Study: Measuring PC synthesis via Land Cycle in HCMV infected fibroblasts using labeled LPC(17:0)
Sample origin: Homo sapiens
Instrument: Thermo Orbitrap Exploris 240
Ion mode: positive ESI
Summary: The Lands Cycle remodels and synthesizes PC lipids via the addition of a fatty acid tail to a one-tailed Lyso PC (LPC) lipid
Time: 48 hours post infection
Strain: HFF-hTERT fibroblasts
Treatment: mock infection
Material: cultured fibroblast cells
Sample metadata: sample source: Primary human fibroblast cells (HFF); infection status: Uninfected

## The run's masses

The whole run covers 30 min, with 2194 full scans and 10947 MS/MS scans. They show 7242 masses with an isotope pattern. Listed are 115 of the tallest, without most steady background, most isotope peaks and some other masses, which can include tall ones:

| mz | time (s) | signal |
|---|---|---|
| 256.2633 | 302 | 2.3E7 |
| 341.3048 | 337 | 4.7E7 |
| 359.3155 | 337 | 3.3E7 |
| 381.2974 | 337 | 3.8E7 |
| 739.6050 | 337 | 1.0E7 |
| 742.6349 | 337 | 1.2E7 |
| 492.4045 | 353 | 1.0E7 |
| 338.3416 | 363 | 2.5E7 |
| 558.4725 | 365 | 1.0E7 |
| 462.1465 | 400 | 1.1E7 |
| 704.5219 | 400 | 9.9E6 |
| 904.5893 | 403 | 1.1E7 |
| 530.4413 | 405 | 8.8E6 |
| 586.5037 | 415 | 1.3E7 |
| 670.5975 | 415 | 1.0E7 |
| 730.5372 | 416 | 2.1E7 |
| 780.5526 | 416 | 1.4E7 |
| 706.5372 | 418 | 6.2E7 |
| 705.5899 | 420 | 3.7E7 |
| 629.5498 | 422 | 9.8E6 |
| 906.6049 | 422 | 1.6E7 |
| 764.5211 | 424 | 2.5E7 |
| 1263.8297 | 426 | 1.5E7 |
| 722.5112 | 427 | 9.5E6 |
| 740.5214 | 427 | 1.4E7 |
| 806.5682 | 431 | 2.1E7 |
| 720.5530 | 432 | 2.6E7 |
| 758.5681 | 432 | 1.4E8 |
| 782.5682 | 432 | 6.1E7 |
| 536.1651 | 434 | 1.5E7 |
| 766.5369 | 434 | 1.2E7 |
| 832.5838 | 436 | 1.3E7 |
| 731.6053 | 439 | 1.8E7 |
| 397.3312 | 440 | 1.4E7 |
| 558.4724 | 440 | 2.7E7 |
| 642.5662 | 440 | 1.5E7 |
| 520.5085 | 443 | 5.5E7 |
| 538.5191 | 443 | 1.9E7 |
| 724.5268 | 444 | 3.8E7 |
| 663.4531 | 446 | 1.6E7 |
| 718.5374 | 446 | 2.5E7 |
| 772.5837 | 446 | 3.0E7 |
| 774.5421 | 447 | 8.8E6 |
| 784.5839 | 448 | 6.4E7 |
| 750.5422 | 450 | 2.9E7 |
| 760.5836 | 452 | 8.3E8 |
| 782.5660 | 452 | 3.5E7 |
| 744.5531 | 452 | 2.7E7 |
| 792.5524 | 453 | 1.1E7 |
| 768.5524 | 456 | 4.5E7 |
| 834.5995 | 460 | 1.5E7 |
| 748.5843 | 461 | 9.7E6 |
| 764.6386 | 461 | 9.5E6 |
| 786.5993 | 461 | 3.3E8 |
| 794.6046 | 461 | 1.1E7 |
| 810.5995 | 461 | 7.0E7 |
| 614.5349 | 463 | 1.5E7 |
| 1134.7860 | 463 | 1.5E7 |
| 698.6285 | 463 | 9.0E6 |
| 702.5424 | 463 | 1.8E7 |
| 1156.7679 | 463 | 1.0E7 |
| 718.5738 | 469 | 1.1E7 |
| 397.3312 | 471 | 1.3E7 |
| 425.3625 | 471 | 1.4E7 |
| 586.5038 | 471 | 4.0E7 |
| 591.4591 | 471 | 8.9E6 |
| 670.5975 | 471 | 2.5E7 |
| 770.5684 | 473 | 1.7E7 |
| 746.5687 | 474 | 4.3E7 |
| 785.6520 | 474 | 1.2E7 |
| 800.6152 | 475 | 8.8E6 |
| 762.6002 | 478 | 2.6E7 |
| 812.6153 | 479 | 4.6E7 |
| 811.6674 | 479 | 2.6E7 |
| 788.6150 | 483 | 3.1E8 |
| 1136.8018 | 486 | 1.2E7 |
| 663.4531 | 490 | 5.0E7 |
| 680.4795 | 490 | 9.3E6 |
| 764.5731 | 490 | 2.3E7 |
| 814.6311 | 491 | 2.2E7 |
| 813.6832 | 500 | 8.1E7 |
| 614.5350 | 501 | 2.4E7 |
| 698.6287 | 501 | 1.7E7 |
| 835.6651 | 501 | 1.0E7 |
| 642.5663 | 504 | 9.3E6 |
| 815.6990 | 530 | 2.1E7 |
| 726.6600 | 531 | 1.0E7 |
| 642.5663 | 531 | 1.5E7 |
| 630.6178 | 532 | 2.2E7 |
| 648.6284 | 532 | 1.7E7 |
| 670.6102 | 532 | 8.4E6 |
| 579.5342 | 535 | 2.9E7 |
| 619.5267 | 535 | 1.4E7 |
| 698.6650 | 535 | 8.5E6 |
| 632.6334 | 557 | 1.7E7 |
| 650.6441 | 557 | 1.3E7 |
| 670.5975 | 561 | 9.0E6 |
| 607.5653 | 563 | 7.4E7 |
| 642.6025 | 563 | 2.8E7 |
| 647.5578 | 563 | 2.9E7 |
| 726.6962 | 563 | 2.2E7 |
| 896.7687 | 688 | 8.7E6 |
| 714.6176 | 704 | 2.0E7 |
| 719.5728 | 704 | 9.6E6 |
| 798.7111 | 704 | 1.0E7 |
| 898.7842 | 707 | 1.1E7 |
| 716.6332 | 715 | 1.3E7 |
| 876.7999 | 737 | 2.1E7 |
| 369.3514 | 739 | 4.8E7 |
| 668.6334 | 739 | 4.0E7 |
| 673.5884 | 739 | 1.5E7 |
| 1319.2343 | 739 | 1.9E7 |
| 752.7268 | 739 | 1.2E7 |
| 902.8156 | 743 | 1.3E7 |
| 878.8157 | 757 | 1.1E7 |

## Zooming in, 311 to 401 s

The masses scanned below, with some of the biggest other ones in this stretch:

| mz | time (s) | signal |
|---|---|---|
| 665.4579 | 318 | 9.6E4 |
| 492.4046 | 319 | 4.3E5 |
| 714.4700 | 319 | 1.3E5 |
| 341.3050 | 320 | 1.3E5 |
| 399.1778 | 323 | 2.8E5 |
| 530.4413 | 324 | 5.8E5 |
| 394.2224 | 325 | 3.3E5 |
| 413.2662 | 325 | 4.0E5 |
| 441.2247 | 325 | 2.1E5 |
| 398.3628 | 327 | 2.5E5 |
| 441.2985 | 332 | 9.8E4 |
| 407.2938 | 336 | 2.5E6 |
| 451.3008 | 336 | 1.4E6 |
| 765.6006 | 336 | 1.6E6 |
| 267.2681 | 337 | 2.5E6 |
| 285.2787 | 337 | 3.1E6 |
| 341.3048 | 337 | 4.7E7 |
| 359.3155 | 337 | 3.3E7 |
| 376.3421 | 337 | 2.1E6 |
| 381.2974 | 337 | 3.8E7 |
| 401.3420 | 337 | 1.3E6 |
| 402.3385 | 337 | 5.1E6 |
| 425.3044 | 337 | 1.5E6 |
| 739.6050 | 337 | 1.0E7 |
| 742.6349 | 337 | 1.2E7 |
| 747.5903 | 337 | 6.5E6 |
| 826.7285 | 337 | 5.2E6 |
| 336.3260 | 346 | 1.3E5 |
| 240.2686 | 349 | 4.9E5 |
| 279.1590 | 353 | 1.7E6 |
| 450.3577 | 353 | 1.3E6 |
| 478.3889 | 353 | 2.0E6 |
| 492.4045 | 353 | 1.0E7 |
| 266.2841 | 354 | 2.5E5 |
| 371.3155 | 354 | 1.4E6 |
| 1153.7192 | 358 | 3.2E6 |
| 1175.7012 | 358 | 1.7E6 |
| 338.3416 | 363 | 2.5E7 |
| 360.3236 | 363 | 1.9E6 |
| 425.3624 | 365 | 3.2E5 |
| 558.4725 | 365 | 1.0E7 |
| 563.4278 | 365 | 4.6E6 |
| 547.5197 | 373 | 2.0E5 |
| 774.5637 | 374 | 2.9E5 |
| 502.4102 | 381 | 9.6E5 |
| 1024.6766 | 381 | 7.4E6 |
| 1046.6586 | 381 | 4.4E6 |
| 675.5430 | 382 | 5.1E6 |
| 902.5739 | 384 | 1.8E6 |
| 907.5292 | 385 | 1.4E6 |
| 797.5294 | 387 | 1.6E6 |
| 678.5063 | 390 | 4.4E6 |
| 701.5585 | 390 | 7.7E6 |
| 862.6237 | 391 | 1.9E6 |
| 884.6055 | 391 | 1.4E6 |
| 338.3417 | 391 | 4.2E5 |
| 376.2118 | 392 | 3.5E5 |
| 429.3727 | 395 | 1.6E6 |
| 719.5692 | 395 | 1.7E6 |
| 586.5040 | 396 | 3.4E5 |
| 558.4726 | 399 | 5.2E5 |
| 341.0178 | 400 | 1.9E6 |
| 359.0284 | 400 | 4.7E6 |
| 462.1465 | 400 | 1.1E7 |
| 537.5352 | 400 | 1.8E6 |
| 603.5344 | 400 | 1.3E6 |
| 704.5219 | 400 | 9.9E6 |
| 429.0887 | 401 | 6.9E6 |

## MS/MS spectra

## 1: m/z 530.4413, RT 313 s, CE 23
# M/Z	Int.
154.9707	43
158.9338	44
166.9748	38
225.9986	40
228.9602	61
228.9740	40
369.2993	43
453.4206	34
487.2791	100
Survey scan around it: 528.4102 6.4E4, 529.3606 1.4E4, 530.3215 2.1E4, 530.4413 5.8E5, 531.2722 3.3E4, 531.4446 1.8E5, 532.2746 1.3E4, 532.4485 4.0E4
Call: Best ion formula, uncertain: C30H60NO6+. This scan alone may not settle the call. Much of the strong signal is not assigned to this ion.

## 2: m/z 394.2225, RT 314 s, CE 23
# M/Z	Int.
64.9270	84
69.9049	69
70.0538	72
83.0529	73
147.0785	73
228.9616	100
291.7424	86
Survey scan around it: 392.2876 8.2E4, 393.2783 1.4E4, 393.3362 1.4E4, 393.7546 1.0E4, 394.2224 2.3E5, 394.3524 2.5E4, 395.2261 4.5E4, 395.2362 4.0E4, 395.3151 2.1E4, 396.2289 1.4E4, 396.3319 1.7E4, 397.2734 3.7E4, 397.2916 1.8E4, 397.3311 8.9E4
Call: Best ion formula, uncertain: C21H32NO6+. This ion alone may not settle the call. Much of the strong signal is not assigned to this ion.

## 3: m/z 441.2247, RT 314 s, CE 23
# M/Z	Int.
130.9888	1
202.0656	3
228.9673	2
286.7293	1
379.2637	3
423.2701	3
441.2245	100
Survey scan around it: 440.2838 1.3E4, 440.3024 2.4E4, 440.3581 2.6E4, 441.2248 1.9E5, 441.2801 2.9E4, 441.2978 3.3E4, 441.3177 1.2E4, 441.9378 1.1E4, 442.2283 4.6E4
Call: Best ion formula, uncertain: C24H34NaO6+. This ion alone may not settle the call.

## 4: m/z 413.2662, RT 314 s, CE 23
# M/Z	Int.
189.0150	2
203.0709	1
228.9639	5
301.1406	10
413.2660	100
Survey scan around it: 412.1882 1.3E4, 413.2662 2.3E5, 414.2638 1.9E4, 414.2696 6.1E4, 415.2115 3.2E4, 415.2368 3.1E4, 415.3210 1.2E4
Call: [M+Na]+ of C24H38O4; a weak lead is Dioctyl Phthalate, CCCCCCCCOC(=O)c1ccccc1C(=O)OCCCCCCCC or something close to it. Likely class: Benzene and substituted derivatives.
Ranked candidates for C24H38O4 [M+Na]+: Dioctyl Phthalate, CCCCCCCCOC(=O)c1ccccc1C(=O)OCCCCCCCC, p=48% | Diisooctyl phthalate, CC(C)CCCCCOC(=O)c1ccccc1C(=O)OCCCCCC(C)C, p=14% | CCCCCCC(C)OC(=O)c1ccccc1C(=O)OC(C)CCCCCC, p=4% | other, p=34%
Peaks: 189.0150 C8H6NaO4+ | 203.0709 C12H11O3+ | 301.1406 C16H22NaO4+ (loss of C8H16) | 413.2660 precursor

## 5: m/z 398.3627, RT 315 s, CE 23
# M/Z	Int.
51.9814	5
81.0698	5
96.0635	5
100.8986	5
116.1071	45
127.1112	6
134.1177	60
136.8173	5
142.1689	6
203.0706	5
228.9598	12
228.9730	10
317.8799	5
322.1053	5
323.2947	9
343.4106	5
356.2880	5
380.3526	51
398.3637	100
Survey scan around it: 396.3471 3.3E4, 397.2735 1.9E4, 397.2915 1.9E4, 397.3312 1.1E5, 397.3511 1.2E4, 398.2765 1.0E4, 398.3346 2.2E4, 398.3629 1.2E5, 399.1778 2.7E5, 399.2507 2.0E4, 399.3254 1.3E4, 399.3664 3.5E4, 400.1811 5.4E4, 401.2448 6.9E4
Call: Tentatively the lipid FA 18:1 amide of diisopropanolamine (C24H47NO3, [M+H]+).
Peaks: 81.0698 C6H9+ | 116.1071 C6H14NO+ | 127.1112 C8H15O+ | 134.1177 C6H16NO2+ | 323.2947 C21H39O2+ (loss of C3H9NO) | 380.3526 C24H46NO2+ (loss of H2O) | 398.3637 precursor

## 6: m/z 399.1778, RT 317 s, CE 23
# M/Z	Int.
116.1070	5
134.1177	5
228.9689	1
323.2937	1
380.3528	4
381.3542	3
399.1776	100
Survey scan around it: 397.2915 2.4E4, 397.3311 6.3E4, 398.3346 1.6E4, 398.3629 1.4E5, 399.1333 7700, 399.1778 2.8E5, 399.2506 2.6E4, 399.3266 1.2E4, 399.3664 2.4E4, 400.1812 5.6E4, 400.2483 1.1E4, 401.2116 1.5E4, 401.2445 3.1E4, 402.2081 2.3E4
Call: No confident formula. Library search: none.

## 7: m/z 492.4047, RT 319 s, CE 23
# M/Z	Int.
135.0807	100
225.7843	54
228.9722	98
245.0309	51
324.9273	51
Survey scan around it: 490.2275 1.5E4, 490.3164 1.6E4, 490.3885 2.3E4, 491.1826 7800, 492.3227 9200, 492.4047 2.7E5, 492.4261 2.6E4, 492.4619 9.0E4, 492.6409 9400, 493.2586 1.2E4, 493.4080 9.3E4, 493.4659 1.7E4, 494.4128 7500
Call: Best ion formula, uncertain: C30H54NO4+. Much of the strong signal is not assigned to this ion.

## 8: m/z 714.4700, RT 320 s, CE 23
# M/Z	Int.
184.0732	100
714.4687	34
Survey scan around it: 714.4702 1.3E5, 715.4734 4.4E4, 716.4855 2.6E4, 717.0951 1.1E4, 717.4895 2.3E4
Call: Probably PS 32:2, C38H70NO10P, as [M+H-H2O]+.
Peaks: 184.0732 C5H15NO4P+ | 714.4687 precursor

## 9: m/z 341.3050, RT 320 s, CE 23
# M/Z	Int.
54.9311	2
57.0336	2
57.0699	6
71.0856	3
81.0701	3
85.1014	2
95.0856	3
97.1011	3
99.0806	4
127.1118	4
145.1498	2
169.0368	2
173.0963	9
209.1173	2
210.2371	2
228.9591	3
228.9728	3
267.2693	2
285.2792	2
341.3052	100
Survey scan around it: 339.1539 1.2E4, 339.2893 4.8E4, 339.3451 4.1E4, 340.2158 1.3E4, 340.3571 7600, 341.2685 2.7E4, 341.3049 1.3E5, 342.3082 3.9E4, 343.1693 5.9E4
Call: The ion is C21H41O3+.
Peaks: 57.0336 C3H5O+ | 57.0699 C4H9+ | 71.0856 C5H11+ | 81.0701 C6H9+ | 85.1014 C6H13+ | 95.0856 C7H11+ | 97.1011 C7H13+ | 99.0806 C6H11O+ | 127.1118 C8H15O+ | 285.2792 C18H37O2+ (loss of C3H4O) | 341.3052 precursor

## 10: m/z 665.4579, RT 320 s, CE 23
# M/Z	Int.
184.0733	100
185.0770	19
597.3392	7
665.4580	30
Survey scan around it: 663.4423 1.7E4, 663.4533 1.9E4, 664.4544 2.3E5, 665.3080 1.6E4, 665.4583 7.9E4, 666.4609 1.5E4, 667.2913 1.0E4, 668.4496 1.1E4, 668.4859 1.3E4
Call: Probably PS O-28:1, C34H66NO9P, as [M+H]+. What was isolated is the M+1 isotope of that ion.

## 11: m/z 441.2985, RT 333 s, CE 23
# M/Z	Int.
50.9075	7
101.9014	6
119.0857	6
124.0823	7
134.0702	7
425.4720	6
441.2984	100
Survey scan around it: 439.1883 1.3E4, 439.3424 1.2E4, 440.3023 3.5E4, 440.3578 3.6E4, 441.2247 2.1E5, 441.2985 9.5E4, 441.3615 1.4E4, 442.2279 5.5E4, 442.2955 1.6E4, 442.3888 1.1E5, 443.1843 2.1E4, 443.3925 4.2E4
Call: Best ion formula, uncertain: C26H42NaO4+. This ion alone may not settle the call. The spectrum may be mixed.

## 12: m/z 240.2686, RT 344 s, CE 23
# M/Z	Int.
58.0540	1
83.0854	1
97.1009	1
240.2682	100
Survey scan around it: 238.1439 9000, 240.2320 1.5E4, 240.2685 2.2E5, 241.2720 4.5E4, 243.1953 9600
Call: The ion is C16H34N+.
Peaks: 83.0854 C6H11+ (loss of C10H23N) | 97.1009 C7H13+ (loss of C9H21N) | 240.2682 precursor

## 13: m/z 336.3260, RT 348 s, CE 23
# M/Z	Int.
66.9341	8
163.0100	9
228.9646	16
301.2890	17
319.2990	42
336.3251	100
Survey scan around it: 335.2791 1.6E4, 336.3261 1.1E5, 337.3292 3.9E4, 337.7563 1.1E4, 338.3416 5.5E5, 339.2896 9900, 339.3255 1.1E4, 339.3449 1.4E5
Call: The ion is C22H42NO+.
Peaks: 301.2890 C22H37+ (loss of H2O + NH3) | 319.2990 C22H39O+ (loss of NH3) | 336.3251 precursor

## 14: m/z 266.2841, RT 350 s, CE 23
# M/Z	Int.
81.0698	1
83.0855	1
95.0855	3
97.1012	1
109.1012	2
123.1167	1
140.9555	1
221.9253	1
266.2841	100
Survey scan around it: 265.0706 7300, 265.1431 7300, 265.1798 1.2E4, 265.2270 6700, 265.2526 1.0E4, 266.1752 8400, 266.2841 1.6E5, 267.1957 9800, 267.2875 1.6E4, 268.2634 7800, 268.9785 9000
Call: The ion is C18H36N+.
Peaks: 81.0698 C6H9+ (loss of C12H27N) | 83.0855 C6H11+ (loss of C12H25N) | 95.0855 C7H11+ (loss of C11H25N) | 97.1012 C7H13+ (loss of C11H23N) | 109.1012 C8H13+ (loss of C10H23N) | 123.1167 C9H15+ (loss of C9H21N) | 266.2841 precursor

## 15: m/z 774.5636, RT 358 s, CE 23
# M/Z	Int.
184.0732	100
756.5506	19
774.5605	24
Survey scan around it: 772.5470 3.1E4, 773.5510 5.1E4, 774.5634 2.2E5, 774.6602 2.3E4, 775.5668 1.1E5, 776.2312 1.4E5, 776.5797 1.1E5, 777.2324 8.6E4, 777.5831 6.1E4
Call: Probably PC 34:2;O, C42H80NO9P, as [M+H]+.
Peaks: 184.0732 C5H15NO4P+ | 774.5605 precursor

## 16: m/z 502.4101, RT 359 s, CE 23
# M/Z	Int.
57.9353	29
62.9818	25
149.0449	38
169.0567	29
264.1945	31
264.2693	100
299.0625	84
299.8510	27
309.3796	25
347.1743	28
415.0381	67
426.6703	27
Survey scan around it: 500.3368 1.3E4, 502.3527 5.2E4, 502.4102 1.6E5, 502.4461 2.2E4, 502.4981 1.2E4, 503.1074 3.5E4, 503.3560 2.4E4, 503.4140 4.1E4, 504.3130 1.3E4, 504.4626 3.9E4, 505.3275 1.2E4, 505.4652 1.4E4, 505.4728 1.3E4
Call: The ion is C28H56NO6+. This scan alone may not settle the call. Much of the strong signal is not assigned to this ion.

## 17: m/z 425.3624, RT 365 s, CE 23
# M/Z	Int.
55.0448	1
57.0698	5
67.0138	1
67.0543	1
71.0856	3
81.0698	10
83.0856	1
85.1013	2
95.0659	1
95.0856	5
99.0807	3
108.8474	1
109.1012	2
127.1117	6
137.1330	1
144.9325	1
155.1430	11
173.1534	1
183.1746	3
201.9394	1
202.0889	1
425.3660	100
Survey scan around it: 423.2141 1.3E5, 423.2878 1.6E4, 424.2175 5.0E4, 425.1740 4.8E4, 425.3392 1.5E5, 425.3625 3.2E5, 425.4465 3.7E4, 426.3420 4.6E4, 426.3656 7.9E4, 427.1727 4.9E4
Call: Formula candidates: C26H49O4+ 0.89. If right, neutral C26H48O4, [M+H]+. Under C26H49O4+: peaks explained: 183.1746 C12H23O+, 173.1534 C10H21O2+, 155.1430 C10H19O+, 137.1330 C10H17+, 127.1117 C8H15O+, 109.1012 C8H13+, 99.0807 C6H11O+, 95.0856 C7H11+, 85.1013 C6H13+, 83.0856 C6H11+, 81.0698 C6H9+, 71.0856 C5H11+, 67.0543 C5H7+, 57.0698 C4H9+. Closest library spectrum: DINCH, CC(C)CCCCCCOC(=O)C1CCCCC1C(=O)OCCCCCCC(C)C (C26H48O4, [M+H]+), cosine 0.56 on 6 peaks; too weak to name it.

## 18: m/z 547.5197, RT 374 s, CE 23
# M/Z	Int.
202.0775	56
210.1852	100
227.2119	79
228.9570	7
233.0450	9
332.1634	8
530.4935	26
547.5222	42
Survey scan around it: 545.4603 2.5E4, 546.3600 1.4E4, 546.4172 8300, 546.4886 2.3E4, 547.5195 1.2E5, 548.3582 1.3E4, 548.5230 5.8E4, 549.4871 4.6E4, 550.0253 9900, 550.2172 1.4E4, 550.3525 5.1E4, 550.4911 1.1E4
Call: Best ion formula, uncertain: C35H67N2O2+.
Peaks: 210.1852 C13H24NO+ | 227.2119 C13H27N2O+ | 530.4935 C35H64NO2+ (loss of NH3) | 547.5222 precursor

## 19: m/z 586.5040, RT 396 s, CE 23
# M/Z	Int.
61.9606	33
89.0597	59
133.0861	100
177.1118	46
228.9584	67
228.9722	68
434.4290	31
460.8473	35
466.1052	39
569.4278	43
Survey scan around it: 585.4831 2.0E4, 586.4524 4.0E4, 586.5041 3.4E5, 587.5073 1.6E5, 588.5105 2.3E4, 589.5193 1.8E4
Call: Best ion formula, uncertain: C34H68NO6+. This scan alone may not settle the call. Much of the strong signal is not assigned to this ion.

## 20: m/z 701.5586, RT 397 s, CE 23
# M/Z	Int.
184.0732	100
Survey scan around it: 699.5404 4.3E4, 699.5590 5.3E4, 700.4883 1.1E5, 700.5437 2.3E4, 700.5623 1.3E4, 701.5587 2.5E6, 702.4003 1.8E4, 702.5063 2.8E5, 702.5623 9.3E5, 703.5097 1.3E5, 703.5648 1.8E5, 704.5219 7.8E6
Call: Ion C39H78N2O6P+, likely [M+H]+ of C39H77N2O6P; structure open. Likely class: Sphingolipids.
Peaks: 184.0732 C5H15NO4P+

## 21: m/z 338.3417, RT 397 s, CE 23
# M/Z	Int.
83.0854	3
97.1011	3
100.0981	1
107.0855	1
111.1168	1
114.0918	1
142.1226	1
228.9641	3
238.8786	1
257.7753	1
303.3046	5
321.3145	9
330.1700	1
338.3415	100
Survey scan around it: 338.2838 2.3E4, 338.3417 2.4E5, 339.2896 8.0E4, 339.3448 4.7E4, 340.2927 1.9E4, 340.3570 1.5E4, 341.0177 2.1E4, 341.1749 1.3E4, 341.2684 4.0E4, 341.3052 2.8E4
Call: Tentatively the lipid FA 22:1 amide (C22H43NO, [M+H]+).
Peaks: 83.0854 C6H11+ | 97.1011 C7H13+ | 107.0855 C8H11+ | 111.1168 C8H15+ | 114.0918 C6H12NO+ | 142.1226 C8H16NO+ (loss of C14H28) | 303.3046 C22H39+ (loss of H2O + NH3) | 321.3145 C22H41O+ (loss of NH3) | 338.3415 precursor

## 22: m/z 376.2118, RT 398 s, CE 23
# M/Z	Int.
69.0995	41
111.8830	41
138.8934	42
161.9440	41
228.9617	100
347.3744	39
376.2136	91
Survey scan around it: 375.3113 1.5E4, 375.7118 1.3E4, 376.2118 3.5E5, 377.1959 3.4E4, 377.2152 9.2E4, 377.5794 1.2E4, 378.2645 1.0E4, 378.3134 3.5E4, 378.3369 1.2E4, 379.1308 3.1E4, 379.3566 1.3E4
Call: Best ion formula, uncertain: C21H30NO5+. This ion alone may not settle the call. Much of the strong signal is not assigned to this ion.

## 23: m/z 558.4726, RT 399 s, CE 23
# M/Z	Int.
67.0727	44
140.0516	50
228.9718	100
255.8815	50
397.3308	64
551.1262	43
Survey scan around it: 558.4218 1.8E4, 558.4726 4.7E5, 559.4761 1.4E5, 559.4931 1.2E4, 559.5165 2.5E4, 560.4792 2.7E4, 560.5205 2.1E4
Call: The ion is C32H64NO6+. This scan alone may not settle the call. Much of the strong signal is not assigned to this ion.

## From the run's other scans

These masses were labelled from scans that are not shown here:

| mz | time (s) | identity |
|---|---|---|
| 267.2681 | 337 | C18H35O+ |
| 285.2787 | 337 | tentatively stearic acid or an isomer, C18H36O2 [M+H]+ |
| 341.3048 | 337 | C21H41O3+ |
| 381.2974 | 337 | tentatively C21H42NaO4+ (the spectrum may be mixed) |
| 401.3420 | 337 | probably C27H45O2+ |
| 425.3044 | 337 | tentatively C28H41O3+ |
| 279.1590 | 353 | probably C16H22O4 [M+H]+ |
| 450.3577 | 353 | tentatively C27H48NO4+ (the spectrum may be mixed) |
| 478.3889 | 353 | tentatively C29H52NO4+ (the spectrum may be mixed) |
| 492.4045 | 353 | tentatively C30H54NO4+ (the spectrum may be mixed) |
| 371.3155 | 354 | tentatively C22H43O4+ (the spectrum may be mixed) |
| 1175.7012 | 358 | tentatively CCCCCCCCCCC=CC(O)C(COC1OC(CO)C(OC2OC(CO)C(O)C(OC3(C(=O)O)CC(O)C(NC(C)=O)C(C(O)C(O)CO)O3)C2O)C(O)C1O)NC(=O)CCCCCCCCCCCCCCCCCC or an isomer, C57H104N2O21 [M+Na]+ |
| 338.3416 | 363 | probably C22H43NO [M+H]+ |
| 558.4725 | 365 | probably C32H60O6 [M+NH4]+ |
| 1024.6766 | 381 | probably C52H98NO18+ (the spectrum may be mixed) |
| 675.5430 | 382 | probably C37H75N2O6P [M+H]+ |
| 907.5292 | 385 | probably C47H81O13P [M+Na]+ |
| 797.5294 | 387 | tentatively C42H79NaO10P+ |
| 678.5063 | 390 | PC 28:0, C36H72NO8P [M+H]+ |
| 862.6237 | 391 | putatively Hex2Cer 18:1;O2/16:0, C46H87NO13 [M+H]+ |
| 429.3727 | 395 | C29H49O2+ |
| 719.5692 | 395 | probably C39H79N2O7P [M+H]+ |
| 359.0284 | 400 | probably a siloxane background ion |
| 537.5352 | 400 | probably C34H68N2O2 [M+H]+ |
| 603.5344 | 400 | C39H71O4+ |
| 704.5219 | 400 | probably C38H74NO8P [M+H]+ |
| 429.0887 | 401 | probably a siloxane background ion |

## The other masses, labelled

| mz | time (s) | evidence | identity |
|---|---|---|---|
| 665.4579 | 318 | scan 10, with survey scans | probably an isotope peak of 664.4545 |
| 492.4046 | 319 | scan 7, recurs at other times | tentatively C30H54NO4+ (the spectrum may be mixed) (perhaps background, or a peak's tail) |
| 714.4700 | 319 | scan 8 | likely PS 32:2, C38H70NO10P [M+H-H2O]+ |
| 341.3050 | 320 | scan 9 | C21H41O3+ |
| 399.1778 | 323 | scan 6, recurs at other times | unassigned (perhaps background, or a peak's tail) |
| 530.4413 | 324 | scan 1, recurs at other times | tentatively C30H60NO6+ (the spectrum may be mixed) (perhaps background, or a peak's tail) |
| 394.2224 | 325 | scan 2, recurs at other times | tentatively C21H32NO6+ (the spectrum may be mixed) (perhaps background, or a peak's tail) |
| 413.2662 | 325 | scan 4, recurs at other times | tentatively Dioctyl Phthalate or an isomer, C24H38O4 [M+Na]+, usually a lab contaminant (perhaps background, or a peak's tail) |
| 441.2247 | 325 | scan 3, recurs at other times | tentatively C24H34NaO6+ (perhaps background, or a peak's tail) |
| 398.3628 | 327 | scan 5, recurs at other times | tentatively FA 18:1 amide of diisopropanolamine, C24H47NO3 [M+H]+, usually a lab contaminant (perhaps background, or a peak's tail) |
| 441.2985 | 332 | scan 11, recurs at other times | tentatively C26H42NaO4+ (the spectrum may be mixed) (perhaps background, or a peak's tail) |
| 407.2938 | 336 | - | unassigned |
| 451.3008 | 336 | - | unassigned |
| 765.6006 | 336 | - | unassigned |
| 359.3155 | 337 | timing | probably [M+H]+ of the molecule that gives 381.2974 (tentatively C21H42O4) |
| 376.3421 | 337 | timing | probably [M+NH4]+ of the molecule that gives 381.2974 (tentatively C21H42O4) |
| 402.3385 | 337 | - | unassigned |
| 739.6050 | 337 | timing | probably [2M+Na]+ of the molecule that gives 381.2974 (tentatively C21H42O4) |
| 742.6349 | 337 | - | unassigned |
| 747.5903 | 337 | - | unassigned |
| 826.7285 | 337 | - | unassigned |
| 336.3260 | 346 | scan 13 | C22H42NO+ |
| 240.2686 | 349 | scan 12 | C16H34N+ |
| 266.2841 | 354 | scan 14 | C18H36N+ |
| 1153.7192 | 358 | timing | probably [M+H]+ of the molecule that gives 1175.7012 (C57H104N2O21) |
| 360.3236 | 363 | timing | probably [M+Na]+ of the molecule that gives 338.3416 (C22H43NO) |
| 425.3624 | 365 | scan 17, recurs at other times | unassigned (perhaps background, or a peak's tail) |
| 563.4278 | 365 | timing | probably [M+Na]+ of the molecule that gives 558.4725 (C32H60O6) |
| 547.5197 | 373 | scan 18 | tentatively C35H67N2O2+ |
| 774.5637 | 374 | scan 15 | likely PC 34:2;O, C42H80NO9P [M+H]+ |
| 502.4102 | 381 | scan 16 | probably C28H56NO6+ (the spectrum may be mixed) |
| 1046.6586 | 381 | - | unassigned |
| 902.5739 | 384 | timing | probably [M+NH4]+ of the molecule that gives 907.5292 (C47H81O13P) |
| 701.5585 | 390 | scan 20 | probably C39H77N2O6P [M+H]+ |
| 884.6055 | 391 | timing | probably [M+Na]+ of the molecule that gives 862.6237 (putatively Hex2Cer 18:1;O2/16:0) |
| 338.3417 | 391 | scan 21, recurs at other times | tentatively FA 22:1 amide, C22H43NO [M+H]+, usually a lab contaminant (perhaps background, or a peak's tail) |
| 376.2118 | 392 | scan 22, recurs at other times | tentatively C21H30NO5+ (the spectrum may be mixed) (perhaps background, or a peak's tail) |
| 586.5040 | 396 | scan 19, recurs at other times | tentatively C34H68NO6+ (the spectrum may be mixed) (perhaps background, or a peak's tail) |
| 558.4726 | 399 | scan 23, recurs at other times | probably C32H64NO6+ (the spectrum may be mixed) (perhaps background, or a peak's tail) |
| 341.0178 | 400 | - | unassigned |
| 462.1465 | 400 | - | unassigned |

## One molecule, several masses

- At 337 s, 4 masses probably come from one molecule, C21H42O4: 381.2974 [M+Na]+, 359.3155 [M+H]+, 376.3421 [M+NH4]+ and 739.6050 [2M+Na]+.
- At 358 s, 2 masses probably come from one molecule, tentatively CCCCCCCCCCC=CC(O)C(COC1OC(CO)C(OC2OC(CO)C(O)C(OC3(C(=O)O)CC(O)C(NC(C)=O)C(C(O)C(O)CO)O3)C2O)C(O)C1O)NC(=O)CCCCCCCCCCCCCCCCCC or an isomer (C57H104N2O21): 1175.7012 [M+Na]+ and 1153.7192 [M+H]+.
- At 363 s, 2 masses probably come from one molecule, C22H43NO: 338.3416 [M+H]+ and 360.3236 [M+Na]+.
- At 365 s, 2 masses probably come from one molecule, C32H60O6: 558.4725 [M+NH4]+ and 563.4278 [M+Na]+.
- At 385 s, 2 masses probably come from one molecule, C47H81O13P: 907.5292 [M+Na]+ and 902.5739 [M+NH4]+.
- At 391 s, 2 masses probably come from one molecule, putatively Hex2Cer 18:1;O2/16:0 (C46H87NO13): 862.6237 [M+H]+ and 884.6055 [M+Na]+.